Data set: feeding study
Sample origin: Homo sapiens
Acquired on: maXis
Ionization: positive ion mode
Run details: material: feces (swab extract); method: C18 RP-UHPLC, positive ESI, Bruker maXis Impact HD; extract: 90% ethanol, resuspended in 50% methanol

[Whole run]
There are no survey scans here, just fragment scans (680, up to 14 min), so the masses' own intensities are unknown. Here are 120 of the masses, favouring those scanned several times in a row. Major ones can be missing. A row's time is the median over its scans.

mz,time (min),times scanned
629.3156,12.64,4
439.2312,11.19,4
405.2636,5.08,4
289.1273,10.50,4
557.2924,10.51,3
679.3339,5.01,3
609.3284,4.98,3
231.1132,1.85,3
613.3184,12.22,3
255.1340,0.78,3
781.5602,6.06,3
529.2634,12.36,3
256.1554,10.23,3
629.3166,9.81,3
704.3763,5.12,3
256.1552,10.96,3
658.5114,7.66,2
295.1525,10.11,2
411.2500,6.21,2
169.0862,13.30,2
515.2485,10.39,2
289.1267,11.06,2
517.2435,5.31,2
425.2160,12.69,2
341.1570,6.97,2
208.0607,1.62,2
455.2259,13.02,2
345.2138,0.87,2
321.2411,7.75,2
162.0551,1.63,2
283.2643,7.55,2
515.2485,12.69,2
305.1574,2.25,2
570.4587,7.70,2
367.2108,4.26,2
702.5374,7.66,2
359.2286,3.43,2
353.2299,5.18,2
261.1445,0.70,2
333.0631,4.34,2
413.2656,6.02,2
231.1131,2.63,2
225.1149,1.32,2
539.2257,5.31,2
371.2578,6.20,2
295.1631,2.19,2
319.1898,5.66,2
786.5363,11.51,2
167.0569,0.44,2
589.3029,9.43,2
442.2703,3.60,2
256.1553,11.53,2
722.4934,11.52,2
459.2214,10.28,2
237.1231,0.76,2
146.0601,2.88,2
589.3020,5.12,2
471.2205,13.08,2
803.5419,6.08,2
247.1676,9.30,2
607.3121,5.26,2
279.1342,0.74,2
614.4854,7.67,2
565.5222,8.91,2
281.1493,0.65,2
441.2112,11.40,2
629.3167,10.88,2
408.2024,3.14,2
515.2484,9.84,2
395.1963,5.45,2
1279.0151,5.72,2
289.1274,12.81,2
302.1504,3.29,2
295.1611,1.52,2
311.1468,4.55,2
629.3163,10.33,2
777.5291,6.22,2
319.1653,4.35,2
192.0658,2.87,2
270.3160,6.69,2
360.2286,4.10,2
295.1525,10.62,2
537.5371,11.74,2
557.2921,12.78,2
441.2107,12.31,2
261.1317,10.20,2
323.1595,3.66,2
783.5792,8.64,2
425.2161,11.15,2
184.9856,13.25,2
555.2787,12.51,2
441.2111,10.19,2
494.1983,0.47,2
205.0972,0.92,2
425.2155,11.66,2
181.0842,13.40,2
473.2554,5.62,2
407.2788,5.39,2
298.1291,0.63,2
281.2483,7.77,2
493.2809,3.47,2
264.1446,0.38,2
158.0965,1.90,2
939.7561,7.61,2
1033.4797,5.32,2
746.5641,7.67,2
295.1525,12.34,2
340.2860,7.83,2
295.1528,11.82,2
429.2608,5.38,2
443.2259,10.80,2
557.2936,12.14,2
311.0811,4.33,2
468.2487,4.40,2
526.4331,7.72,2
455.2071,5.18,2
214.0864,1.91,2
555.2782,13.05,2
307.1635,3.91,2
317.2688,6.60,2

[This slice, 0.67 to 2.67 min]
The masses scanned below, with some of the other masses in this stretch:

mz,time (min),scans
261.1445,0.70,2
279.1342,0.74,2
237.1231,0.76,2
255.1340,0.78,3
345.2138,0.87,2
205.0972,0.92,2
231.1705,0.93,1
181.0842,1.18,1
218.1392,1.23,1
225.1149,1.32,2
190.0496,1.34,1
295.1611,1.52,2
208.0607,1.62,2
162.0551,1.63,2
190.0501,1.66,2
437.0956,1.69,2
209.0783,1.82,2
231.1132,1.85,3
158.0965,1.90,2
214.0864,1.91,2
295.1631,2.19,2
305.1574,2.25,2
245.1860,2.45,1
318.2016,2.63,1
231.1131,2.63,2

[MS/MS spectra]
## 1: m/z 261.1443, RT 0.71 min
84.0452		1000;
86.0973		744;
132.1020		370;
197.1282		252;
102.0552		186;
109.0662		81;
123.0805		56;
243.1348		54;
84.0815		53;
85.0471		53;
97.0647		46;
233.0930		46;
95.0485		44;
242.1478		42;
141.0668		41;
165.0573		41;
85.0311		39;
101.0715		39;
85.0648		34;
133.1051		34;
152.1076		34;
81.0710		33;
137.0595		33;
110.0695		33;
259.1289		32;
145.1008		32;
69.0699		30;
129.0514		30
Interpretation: Likely formula C11H20N2O5 ([M+H]+, ion C11H21N2O5+). Confidence 0.97.
Peaks:
m/z 243.1348 C11H19N2O4+ (loss of H2O)
m/z 197.1282 C10H17N2O2+ (loss of CH2O2 + H2O)
m/z 141.0668 C6H9N2O2+ (loss of C5H12O3)
m/z 132.1020 C6H14NO2+ (loss of C5H7NO3)
m/z 109.0662 C7H9O+ (loss of C4H12N2O4)
m/z 102.0552 C4H8NO2+ (loss of C7H13NO3)
m/z 97.0647 C6H9O+ (loss of C5H12N2O4)
m/z 95.0485 C6H7O+ (loss of C5H14N2O4)
m/z 86.0973 C5H12N+ (loss of C6H9NO5)
m/z 84.0815 C5H10N+ (loss of C6H11NO5)
m/z 84.0452 C4H6NO+ (loss of C7H15NO4)
Chance of each structure for C11H20N2O5 [M+H]+:
Glu-Leu, CC(C)CC(NC(=O)C(N)CCC(=O)O)C(=O)O, p=50%
glutamylisoleucine, CCC(C)C(NC(=O)C(N)CCC(=O)O)C(=O)O, p=4%
other, p=46%

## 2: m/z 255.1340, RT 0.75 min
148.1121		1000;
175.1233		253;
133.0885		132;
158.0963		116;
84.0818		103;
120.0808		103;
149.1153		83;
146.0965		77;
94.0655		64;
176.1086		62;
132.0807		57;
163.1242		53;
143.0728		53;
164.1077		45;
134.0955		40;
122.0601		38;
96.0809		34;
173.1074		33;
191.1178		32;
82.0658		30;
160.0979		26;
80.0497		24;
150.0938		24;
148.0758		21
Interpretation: Likely formula C12H18N2O4 ([M+H]+, ion C12H19N2O4+). Confidence 0.90.
Peaks:
m/z 176.1086 C11H14NO+ (loss of CH5NO3)
m/z 175.1233 C11H15N2+ (loss of CH4O4)
m/z 164.1077 C10H14NO+ (loss of C2H5NO3)
m/z 163.1242 C10H15N2+ (loss of C2H4O4)
m/z 158.0963 C11H12N+
m/z 148.1121 C10H14N+ (loss of C2H5NO4)
m/z 146.0965 C10H12N+ (loss of C2H7NO4)
m/z 134.0955 C9H12N+ (loss of C3H7NO4)
m/z 132.0807 C9H10N+ (loss of C3H9NO4)
m/z 120.0808 C8H10N+ (loss of C4H9NO4)
m/z 94.0655 C6H8N+ (loss of C6H11NO4)
m/z 84.0818 C5H10N+ (loss of C7H9NO4)

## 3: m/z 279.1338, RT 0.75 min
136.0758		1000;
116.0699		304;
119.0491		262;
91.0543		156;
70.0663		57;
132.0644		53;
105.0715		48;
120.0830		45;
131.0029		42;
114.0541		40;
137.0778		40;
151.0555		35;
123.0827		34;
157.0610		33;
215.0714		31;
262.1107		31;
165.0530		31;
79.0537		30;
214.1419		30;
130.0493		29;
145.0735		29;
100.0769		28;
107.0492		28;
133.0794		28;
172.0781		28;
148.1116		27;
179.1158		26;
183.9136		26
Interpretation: [M+H]+ of C14H18N2O4. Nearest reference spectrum tyrosyl-proline, NC(Cc1ccc(O)cc1)C(=O)N1CCCC1C(=O)O; the fit is partial, so an isomer is as likely.
Peaks:
m/z 136.0758 C8H10NO+ (loss of C6H9NO3)
m/z 119.0491 C8H7O+ (loss of C6H12N2O3)
m/z 116.0699 C5H10NO2+ (loss of C9H9NO2)
m/z 114.0541 C5H8NO2+ (loss of C9H11NO2)
m/z 91.0543 C7H7+ (loss of C7H12N2O4)
m/z 70.0663 C4H8N+

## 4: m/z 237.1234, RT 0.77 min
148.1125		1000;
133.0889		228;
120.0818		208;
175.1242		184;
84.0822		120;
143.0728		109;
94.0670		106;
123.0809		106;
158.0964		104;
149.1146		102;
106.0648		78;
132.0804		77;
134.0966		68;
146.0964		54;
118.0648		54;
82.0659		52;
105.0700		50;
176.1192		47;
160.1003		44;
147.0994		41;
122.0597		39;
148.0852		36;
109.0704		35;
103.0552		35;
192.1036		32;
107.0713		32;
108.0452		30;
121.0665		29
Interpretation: Appears at about the same time as scan 2, and together they fit one molecule, C12H18N2O4, as [M+H]+ there and [M+H-H2O]+ here. That would make the ion C12H17N2O3+.
Peaks:
m/z 175.1242 C11H15N2+ (loss of CH2O3)
m/z 158.0964 C11H12N+ (loss of CH5NO3)
m/z 148.1125 C10H14N+ (loss of C2H3NO3)
m/z 146.0964 C10H12N+ (loss of C2H5NO3)
m/z 134.0966 C9H12N+ (loss of C3H5NO3)
m/z 132.0804 C9H10N+ (loss of C3H7NO3)
m/z 120.0818 C8H10N+ (loss of C4H7NO3)
m/z 118.0648 C8H8N+ (loss of C4H9NO3)
m/z 106.0648 C7H8N+ (loss of C5H9NO3)
m/z 105.0700 C8H9+ (loss of C4H8N2O3)
m/z 84.0822 C5H10N+ (loss of C7H7NO3)
m/z 82.0659 C5H8N+ (loss of C7H9NO3)

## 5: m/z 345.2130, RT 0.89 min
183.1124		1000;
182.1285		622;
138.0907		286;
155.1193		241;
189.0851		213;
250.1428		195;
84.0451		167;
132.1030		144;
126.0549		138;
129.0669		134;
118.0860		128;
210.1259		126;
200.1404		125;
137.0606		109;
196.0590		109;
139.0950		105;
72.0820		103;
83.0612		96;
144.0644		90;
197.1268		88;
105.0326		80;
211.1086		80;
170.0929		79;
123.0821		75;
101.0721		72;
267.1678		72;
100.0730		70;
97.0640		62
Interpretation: Likely formula C15H28N4O5 ([M+H]+, ion C15H29N4O5+). Confidence 0.92.
Peaks:
m/z 267.1678 C9H23N4O5+ (loss of C6H6)
m/z 211.1086 C10H15N2O3+ (loss of C5H14N2O2)
m/z 200.1404 C9H18N3O2+ (loss of C6H11NO3)
m/z 183.1124 C9H15N2O2+ (loss of C6H14N2O3)
m/z 182.1285 C9H16N3O+ (loss of C6H13NO4)
m/z 170.0929 C7H12N3O2+ (loss of C8H17NO3)
m/z 155.1193 C8H15N2O+ (loss of C7H14N2O4)
m/z 138.0907 C8H12NO+
m/z 132.1030 C6H14NO2+
m/z 129.0669 C5H9N2O2+
m/z 126.0549 C6H8NO2+
m/z 118.0860 C5H12NO2+
m/z 105.0326 C7H5O+
m/z 101.0721 C4H9N2O+
m/z 97.0640 C6H9O+
m/z 84.0451 C4H6NO+
m/z 83.0612 C4H7N2+
m/z 72.0820 C4H10N+
Chance of each structure for C15H28N4O5 [M+H]+:
Gln-Val-Val, CC(C)C(NC(=O)C(NC(=O)C(N)CCC(N)=O)C(C)C)C(=O)O, p=39%
other, p=61%

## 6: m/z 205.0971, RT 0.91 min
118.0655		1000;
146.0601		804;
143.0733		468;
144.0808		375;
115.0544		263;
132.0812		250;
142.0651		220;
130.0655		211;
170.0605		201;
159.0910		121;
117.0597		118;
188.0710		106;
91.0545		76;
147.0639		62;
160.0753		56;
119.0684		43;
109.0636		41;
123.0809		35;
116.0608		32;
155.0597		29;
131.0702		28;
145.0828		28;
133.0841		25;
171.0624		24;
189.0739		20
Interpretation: [M+H]+ of Tryptophan (C11H12N2O2); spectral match. NC(Cc1c[nH]c2ccccc12)C(=O)O.
Peaks:
m/z 188.0710 C11H10NO2+ (loss of NH3)
m/z 170.0605 C11H8NO+ (loss of H2O + NH3)
m/z 159.0910 C10H11N2+ tryptophan immonium
m/z 146.0601 C9H8NO+ (loss of C2H5NO)
m/z 144.0808 C10H10N+ (loss of CH3NO2)
m/z 142.0651 C10H8N+ (loss of CH5NO2)
m/z 132.0812 C9H10N+ (loss of C2H3NO2)
m/z 130.0655 C9H8N+ indolylmethyl (quinolinium)
m/z 118.0655 C8H8N+ (loss of C3H5NO2)
m/z 115.0544 C9H7+ (loss of C2H6N2O2)
m/z 91.0545 C7H7+ (loss of C4H6N2O2)

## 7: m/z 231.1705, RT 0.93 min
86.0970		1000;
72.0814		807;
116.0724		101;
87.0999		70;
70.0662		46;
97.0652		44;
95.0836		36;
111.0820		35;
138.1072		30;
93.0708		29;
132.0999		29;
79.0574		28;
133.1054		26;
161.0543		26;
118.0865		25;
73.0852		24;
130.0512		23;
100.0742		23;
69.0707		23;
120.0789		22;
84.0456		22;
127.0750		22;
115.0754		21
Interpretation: Likely formula C11H22N2O3 ([M+H]+, ion C11H23N2O3+). Confidence 0.95. Class: Carboxylic acids and derivatives.
Peaks:
m/z 97.0652 C6H9O+ (loss of C5H14N2O2)
m/z 86.0970 C5H12N+ (loss of C6H11NO3)
m/z 72.0814 C4H10N+ (loss of C7H13NO3)
m/z 70.0662 C4H8N+ (loss of C7H15NO3)

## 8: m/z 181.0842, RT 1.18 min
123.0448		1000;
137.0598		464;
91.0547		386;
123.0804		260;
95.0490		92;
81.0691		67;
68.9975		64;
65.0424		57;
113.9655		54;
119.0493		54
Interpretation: Tentative composition C10H13O3+. Confidence 0.69.
Peaks:
m/z 119.0493 C8H7O+ (loss of C2H6O2)
m/z 95.0490 C6H7O+ (loss of C4H6O2)
m/z 91.0547 C7H7+ (loss of C3H6O3)
m/z 81.0691 C6H9+ (loss of C4H4O3)
m/z 68.9975 C3HO2+ (loss of C7H12O)

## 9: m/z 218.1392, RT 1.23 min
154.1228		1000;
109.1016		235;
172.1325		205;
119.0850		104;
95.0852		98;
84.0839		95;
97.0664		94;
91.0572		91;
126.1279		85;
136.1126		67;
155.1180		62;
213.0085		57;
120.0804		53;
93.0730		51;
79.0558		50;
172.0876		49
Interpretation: Ion formula C10H20NO4+; adduct and structure open. Confidence 1.00.
Peaks:
m/z 172.1325 C9H18NO2+ (loss of CH2O2)
m/z 154.1228 C9H16NO+ (loss of CH2O2 + H2O)
m/z 136.1126 C9H14N+
m/z 126.1279 C8H16N+ (loss of C2H4O4)
m/z 120.0804 C8H10N+
m/z 119.0850 C9H11+
m/z 109.1016 C8H13+ (loss of C2H7NO4)
m/z 95.0852 C7H11+ (loss of C3H9NO4)

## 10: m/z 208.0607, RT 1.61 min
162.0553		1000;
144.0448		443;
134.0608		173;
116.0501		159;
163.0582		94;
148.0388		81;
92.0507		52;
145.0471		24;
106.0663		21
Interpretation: Likely formula C10H9NO4 ([M+H]+, ion C10H10NO4+). Confidence 1.00.
Peaks:
m/z 162.0553 C9H8NO2+ (loss of CH2O2)
m/z 148.0388 C8H6NO2+ (loss of C2H4O2)
m/z 144.0448 C9H6NO+ (loss of CH2O2 + H2O)
m/z 134.0608 C8H8NO+ (loss of C2H2O3)
m/z 116.0501 C8H6N+ (loss of C2H4O4)
m/z 92.0507 C6H6N+ (loss of C4H4O4)
Chance of each structure for C10H9NO4 [M+H]+:
2-(7-hydroxy-2-oxo-1,3-dihydroindol-3-yl)acetic acid, O=C(O)CC1C(=O)Nc2c(O)cccc21, p=14%
2-(6-hydroxy-2-oxo-1,3-dihydroindol-3-yl)acetic acid, O=C(O)CC1C(=O)Nc2cc(O)ccc21, p=5%
2-(5-hydroxy-2-oxo-1,3-dihydroindol-3-yl)acetic acid, O=C(O)CC1C(=O)Nc2ccc(O)cc21 (in silico), p=3%
other, p=78%

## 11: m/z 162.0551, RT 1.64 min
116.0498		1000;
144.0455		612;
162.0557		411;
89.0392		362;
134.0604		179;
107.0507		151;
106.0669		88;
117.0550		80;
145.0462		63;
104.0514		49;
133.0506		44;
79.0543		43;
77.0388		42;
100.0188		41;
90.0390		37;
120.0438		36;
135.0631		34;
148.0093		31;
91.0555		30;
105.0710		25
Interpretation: Ion formula C9H8NO2+; adduct and structure open. Confidence 1.00. Class: Quinolines and derivatives. Possibly formed in the source.
Peaks:
m/z 162.0557 C9H8NO2+ (precursor)
m/z 144.0455 C9H6NO+ (loss of H2O)
m/z 134.0604 C8H8NO+ (loss of CO)
m/z 116.0498 C8H6N+ (loss of CH2O2)
m/z 89.0392 C7H5+ (loss of C2H3NO2)
m/z 79.0543 C6H7+ (loss of C3HNO2)
m/z 77.0388 C6H5+ (loss of C3H3NO2)

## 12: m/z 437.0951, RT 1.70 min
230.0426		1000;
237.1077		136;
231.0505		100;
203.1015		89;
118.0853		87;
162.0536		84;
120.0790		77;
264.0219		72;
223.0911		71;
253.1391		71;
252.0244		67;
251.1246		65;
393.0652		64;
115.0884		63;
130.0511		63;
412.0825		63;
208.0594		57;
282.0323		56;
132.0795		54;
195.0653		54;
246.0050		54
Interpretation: Appears at about the same time as scan 10, and together they fit one molecule, C10H9NO4, as [M+H]+ there and [2M+Na]+ here. So this ion is probably C20H18N2NaO8+.
Peaks:
m/z 231.0505 C9H11O7+
m/z 230.0426 C10H9NNaO4+
m/z 195.0653 C10H11O4+
m/z 162.0536 C7H9NNaO2+
m/z 132.0795 C7H11NNa+
m/z 130.0511 C5H8NO3+
m/z 120.0790 C6H11NNa+

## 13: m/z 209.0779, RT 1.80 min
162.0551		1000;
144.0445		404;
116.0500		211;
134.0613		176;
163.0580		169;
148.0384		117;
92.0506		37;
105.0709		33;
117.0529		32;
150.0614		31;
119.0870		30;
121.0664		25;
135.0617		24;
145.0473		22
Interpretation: Unknown.

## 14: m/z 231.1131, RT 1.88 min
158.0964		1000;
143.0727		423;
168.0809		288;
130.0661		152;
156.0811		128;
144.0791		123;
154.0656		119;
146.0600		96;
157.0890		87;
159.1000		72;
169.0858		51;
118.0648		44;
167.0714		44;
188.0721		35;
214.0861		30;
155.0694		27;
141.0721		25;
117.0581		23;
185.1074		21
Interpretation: Tetrahydroharman-3-carboxylic acid, C13H14N2O2, [M+H]+, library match (level 2). SMILES CC1NC(C(=O)O)Cc2c1[nH]c1ccccc21.
Peaks:
m/z 214.0861 C13H12NO2+ (loss of NH3)
m/z 188.0721 C11H10NO2+ (loss of C2H5N)
m/z 168.0809 C12H10N+ (loss of CH5NO2)
m/z 158.0964 C11H12N+ (loss of C2H3NO2)
m/z 156.0811 C11H10N+ (loss of C2H5NO2)
m/z 154.0656 C11H8N+ (loss of C2H7NO2)
m/z 146.0600 C9H8NO+ (loss of C4H7NO)
m/z 130.0661 C9H8N+ indolylmethyl (quinolinium)
m/z 118.0648 C8H8N+ (loss of C5H7NO2)

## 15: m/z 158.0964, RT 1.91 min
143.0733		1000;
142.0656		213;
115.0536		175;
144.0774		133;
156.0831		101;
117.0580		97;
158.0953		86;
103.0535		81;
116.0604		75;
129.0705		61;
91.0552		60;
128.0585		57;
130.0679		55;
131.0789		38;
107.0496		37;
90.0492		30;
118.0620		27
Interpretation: Ion formula C11H12N+; adduct and structure open. Possibly formed in the source. Confidence 1.00.
Peaks:
m/z 158.0953 C11H12N+ (precursor)
m/z 142.0656 C10H8N+ (loss of CH4)
m/z 129.0705 C10H9+ (loss of CH3N)
m/z 115.0536 C9H7+ (loss of C2H5N)
m/z 103.0535 C8H7+ (loss of C3H5N)
m/z 91.0552 C7H7+ (loss of C4H5N)

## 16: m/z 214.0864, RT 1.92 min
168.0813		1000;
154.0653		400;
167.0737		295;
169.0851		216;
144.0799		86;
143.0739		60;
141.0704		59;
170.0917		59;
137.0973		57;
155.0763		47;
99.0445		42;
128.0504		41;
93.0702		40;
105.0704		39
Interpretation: Appears at about the same time as scan 14, and together they fit one molecule, C13H14N2O2, as [M+H]+ there and [M+H-NH3]+ here. So this ion is probably C13H12NO2+.
Peaks:
m/z 168.0813 C12H10N+ (loss of CH2O2)
m/z 154.0653 C11H8N+ (loss of C2H4O2)
m/z 144.0799 C10H10N+ (loss of C3H2O2)
m/z 141.0704 C11H9+ (loss of C2H3NO2)
m/z 128.0504 C9H6N+ (loss of C4H6O2)
m/z 99.0445 C5H7O2+ (loss of C8H5N)
m/z 93.0702 C7H9+ (loss of C6H3NO2)
Chance of each structure for C13H11NO2 [M+H]+:
5-(1H-indol-3-yl)penta-2,4-dienoic acid, O=C(O)C=CC=Cc1c[nH]c2ccccc12, p=7%
2-(3H-pyrrolo[1,2-a]indol-3-yl)acetic acid, O=C(O)CC1C=Cn2c1cc1ccccc12, p=5%
other, p=88%

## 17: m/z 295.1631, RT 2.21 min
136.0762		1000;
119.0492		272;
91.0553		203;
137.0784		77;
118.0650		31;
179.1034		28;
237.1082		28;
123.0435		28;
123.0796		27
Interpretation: Level 3: C15H22N2O4 | [M+H]+ | H-Tyr-Leu-OH or isomer | CC(C)CC(NC(=O)C(N)Cc1ccc(O)cc1)C(=O)O The isomer H-Tyr-Ile-OH (CCC(C)C(NC(=O)C(N)Cc1ccc(O)cc1)C(=O)O) fits about as well.
Peaks:
m/z 136.0762 C8H10NO+ (loss of C7H13NO3)
m/z 119.0492 C8H7O+ (loss of C7H16N2O3)
m/z 91.0553 C7H7+

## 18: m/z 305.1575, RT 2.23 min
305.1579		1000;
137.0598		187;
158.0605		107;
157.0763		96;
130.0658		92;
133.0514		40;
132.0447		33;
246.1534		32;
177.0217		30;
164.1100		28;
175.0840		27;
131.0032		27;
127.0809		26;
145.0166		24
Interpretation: Tentative composition C12H26NaO7+. This ion alone may not settle the call.

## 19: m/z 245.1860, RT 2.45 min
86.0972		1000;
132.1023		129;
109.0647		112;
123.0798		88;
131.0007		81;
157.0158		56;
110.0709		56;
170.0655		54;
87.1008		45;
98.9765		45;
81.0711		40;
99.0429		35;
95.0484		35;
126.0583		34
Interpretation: Likely formula C12H24N2O3 ([M+H]+, ion C12H25N2O3+). Confidence 0.94.
Peaks:
m/z 132.1023 C6H14NO2+ (loss of C6H11NO)
m/z 109.0647 C7H9O+
m/z 86.0972 C5H12N+ (loss of C7H13NO3)
Chance of each structure for C12H24N2O3 [M+H]+:
Isoleucylisoleucine, CCC(C)C(N)C(=O)NC(C(=O)O)C(C)CC, p=6%
Leucylleucine, CC(C)CC(N)C(=O)NC(CC(C)C)C(=O)O, p=5%
H-Leu-Ile-OH, CCC(C)C(NC(=O)C(N)CC(C)C)C(=O)O, p=5%
H-Ile-Leu-OH, CCC(C)C(N)C(=O)NC(CC(C)C)C(=O)O, p=4%
other, p=80%

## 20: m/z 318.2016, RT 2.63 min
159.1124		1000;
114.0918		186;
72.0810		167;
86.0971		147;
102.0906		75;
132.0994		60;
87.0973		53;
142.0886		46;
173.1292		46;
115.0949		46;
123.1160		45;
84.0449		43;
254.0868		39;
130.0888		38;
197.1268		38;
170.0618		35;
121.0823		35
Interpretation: Likely formula C14H27N3O5 ([M+H]+, ion C14H28N3O5+). Confidence 0.96.
Peaks:
m/z 173.1292 C8H17N2O2+ (loss of C6H11NO3)
m/z 159.1124 C7H15N2O2+ (loss of C7H13NO3)
m/z 123.1160 C9H15+ (loss of C5H13N3O5)
m/z 114.0918 C6H12NO+
m/z 102.0906 C5H12NO+
m/z 86.0971 C5H12N+
m/z 84.0449 C4H6NO+
m/z 72.0810 C4H10N+
Chance of each structure for C14H27N3O5 [M+H]+:
Ser-Val-Leu, CC(C)CC(NC(=O)C(NC(=O)C(N)CO)C(C)C)C(=O)O, p=8%
Ser-Val-Ile, CCC(C)C(NC(=O)C(NC(=O)C(N)CO)C(C)C)C(=O)O, p=5%
other, p=87%

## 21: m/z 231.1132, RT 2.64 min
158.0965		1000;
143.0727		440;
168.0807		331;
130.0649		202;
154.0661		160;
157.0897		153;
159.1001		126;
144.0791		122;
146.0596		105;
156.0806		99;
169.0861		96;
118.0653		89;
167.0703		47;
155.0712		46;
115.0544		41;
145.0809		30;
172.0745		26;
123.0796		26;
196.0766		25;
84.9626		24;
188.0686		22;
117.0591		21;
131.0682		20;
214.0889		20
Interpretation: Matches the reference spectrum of Tetrahydroharman-3-carboxylic acid. Formula C13H14N2O2, ion [M+H]+, structure CC1NC(C(=O)O)Cc2c1[nH]c1ccccc21.
Peaks:
m/z 196.0766 C13H10NO+ (loss of H2O + NH3)
m/z 168.0807 C12H10N+ (loss of CH5NO2)
m/z 158.0965 C11H12N+ (loss of C2H3NO2)
m/z 156.0806 C11H10N+ (loss of C2H5NO2)
m/z 154.0661 C11H8N+ (loss of C2H7NO2)
m/z 146.0596 C9H8NO+ (loss of C4H7NO)
m/z 130.0649 C9H8N+ indolylmethyl (quinolinium)
m/z 118.0653 C8H8N+ (loss of C5H7NO2)

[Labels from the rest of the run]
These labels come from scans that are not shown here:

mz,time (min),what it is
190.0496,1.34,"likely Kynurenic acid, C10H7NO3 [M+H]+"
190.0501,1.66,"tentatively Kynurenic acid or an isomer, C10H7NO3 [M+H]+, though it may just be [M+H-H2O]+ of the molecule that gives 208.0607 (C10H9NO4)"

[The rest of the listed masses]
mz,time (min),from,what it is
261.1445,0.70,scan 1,probably C11H20N2O5 [M+H]+
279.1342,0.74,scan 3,"tentatively tyrosyl-proline or an isomer, C14H18N2O4 [M+H]+"
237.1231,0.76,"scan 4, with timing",probably [M+H-H2O]+ of the molecule that gives 255.1340 (C12H18N2O4)
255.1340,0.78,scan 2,probably C12H18N2O4 [M+H]+
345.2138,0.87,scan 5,probably C15H28N4O5 [M+H]+
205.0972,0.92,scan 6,"putatively Tryptophan, C11H12N2O2 [M+H]+"
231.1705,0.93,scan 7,probably C11H22N2O3 [M+H]+
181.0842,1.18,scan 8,tentatively C10H13O3+
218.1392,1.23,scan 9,C10H20NO4+
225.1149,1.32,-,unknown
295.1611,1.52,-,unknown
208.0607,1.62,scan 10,probably C10H9NO4 [M+H]+
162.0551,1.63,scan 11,C9H8NO2+
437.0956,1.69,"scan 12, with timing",probably [2M+Na]+ of the molecule that gives 208.0607 (C10H9NO4)
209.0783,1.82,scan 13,unknown
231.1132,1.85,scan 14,"putatively Tetrahydroharman-3-carboxylic acid, C13H14N2O2 [M+H]+"
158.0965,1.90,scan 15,C11H12N+
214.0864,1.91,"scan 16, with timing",probably [M+H-NH3]+ of the molecule that gives 231.1132 (putatively Tetrahydroharman-3-carboxylic acid)
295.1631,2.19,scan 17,"tentatively H-Tyr-Leu-OH or an isomer, C15H22N2O4 [M+H]+"
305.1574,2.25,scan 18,tentatively C12H26NaO7+
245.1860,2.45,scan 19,probably C12H24N2O3 [M+H]+
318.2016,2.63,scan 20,probably C14H27N3O5 [M+H]+
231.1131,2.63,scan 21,"putatively Tetrahydroharman-3-carboxylic acid, C13H14N2O2 [M+H]+"

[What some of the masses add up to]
- At 0.78 min, 2 masses probably come from one molecule, C12H18N2O4: 255.1340 [M+H]+ and 237.1231 [M+H-H2O]+.
- At 1.62 min, 2 masses probably come from one molecule, C10H9NO4: 208.0607 [M+H]+ and 437.0956 [2M+Na]+.
- At 1.85 min, 2 masses probably come from one molecule, putatively Tetrahydroharman-3-carboxylic acid (C13H14N2O2): 231.1132 [M+H]+ and 214.0864 [M+H-NH3]+.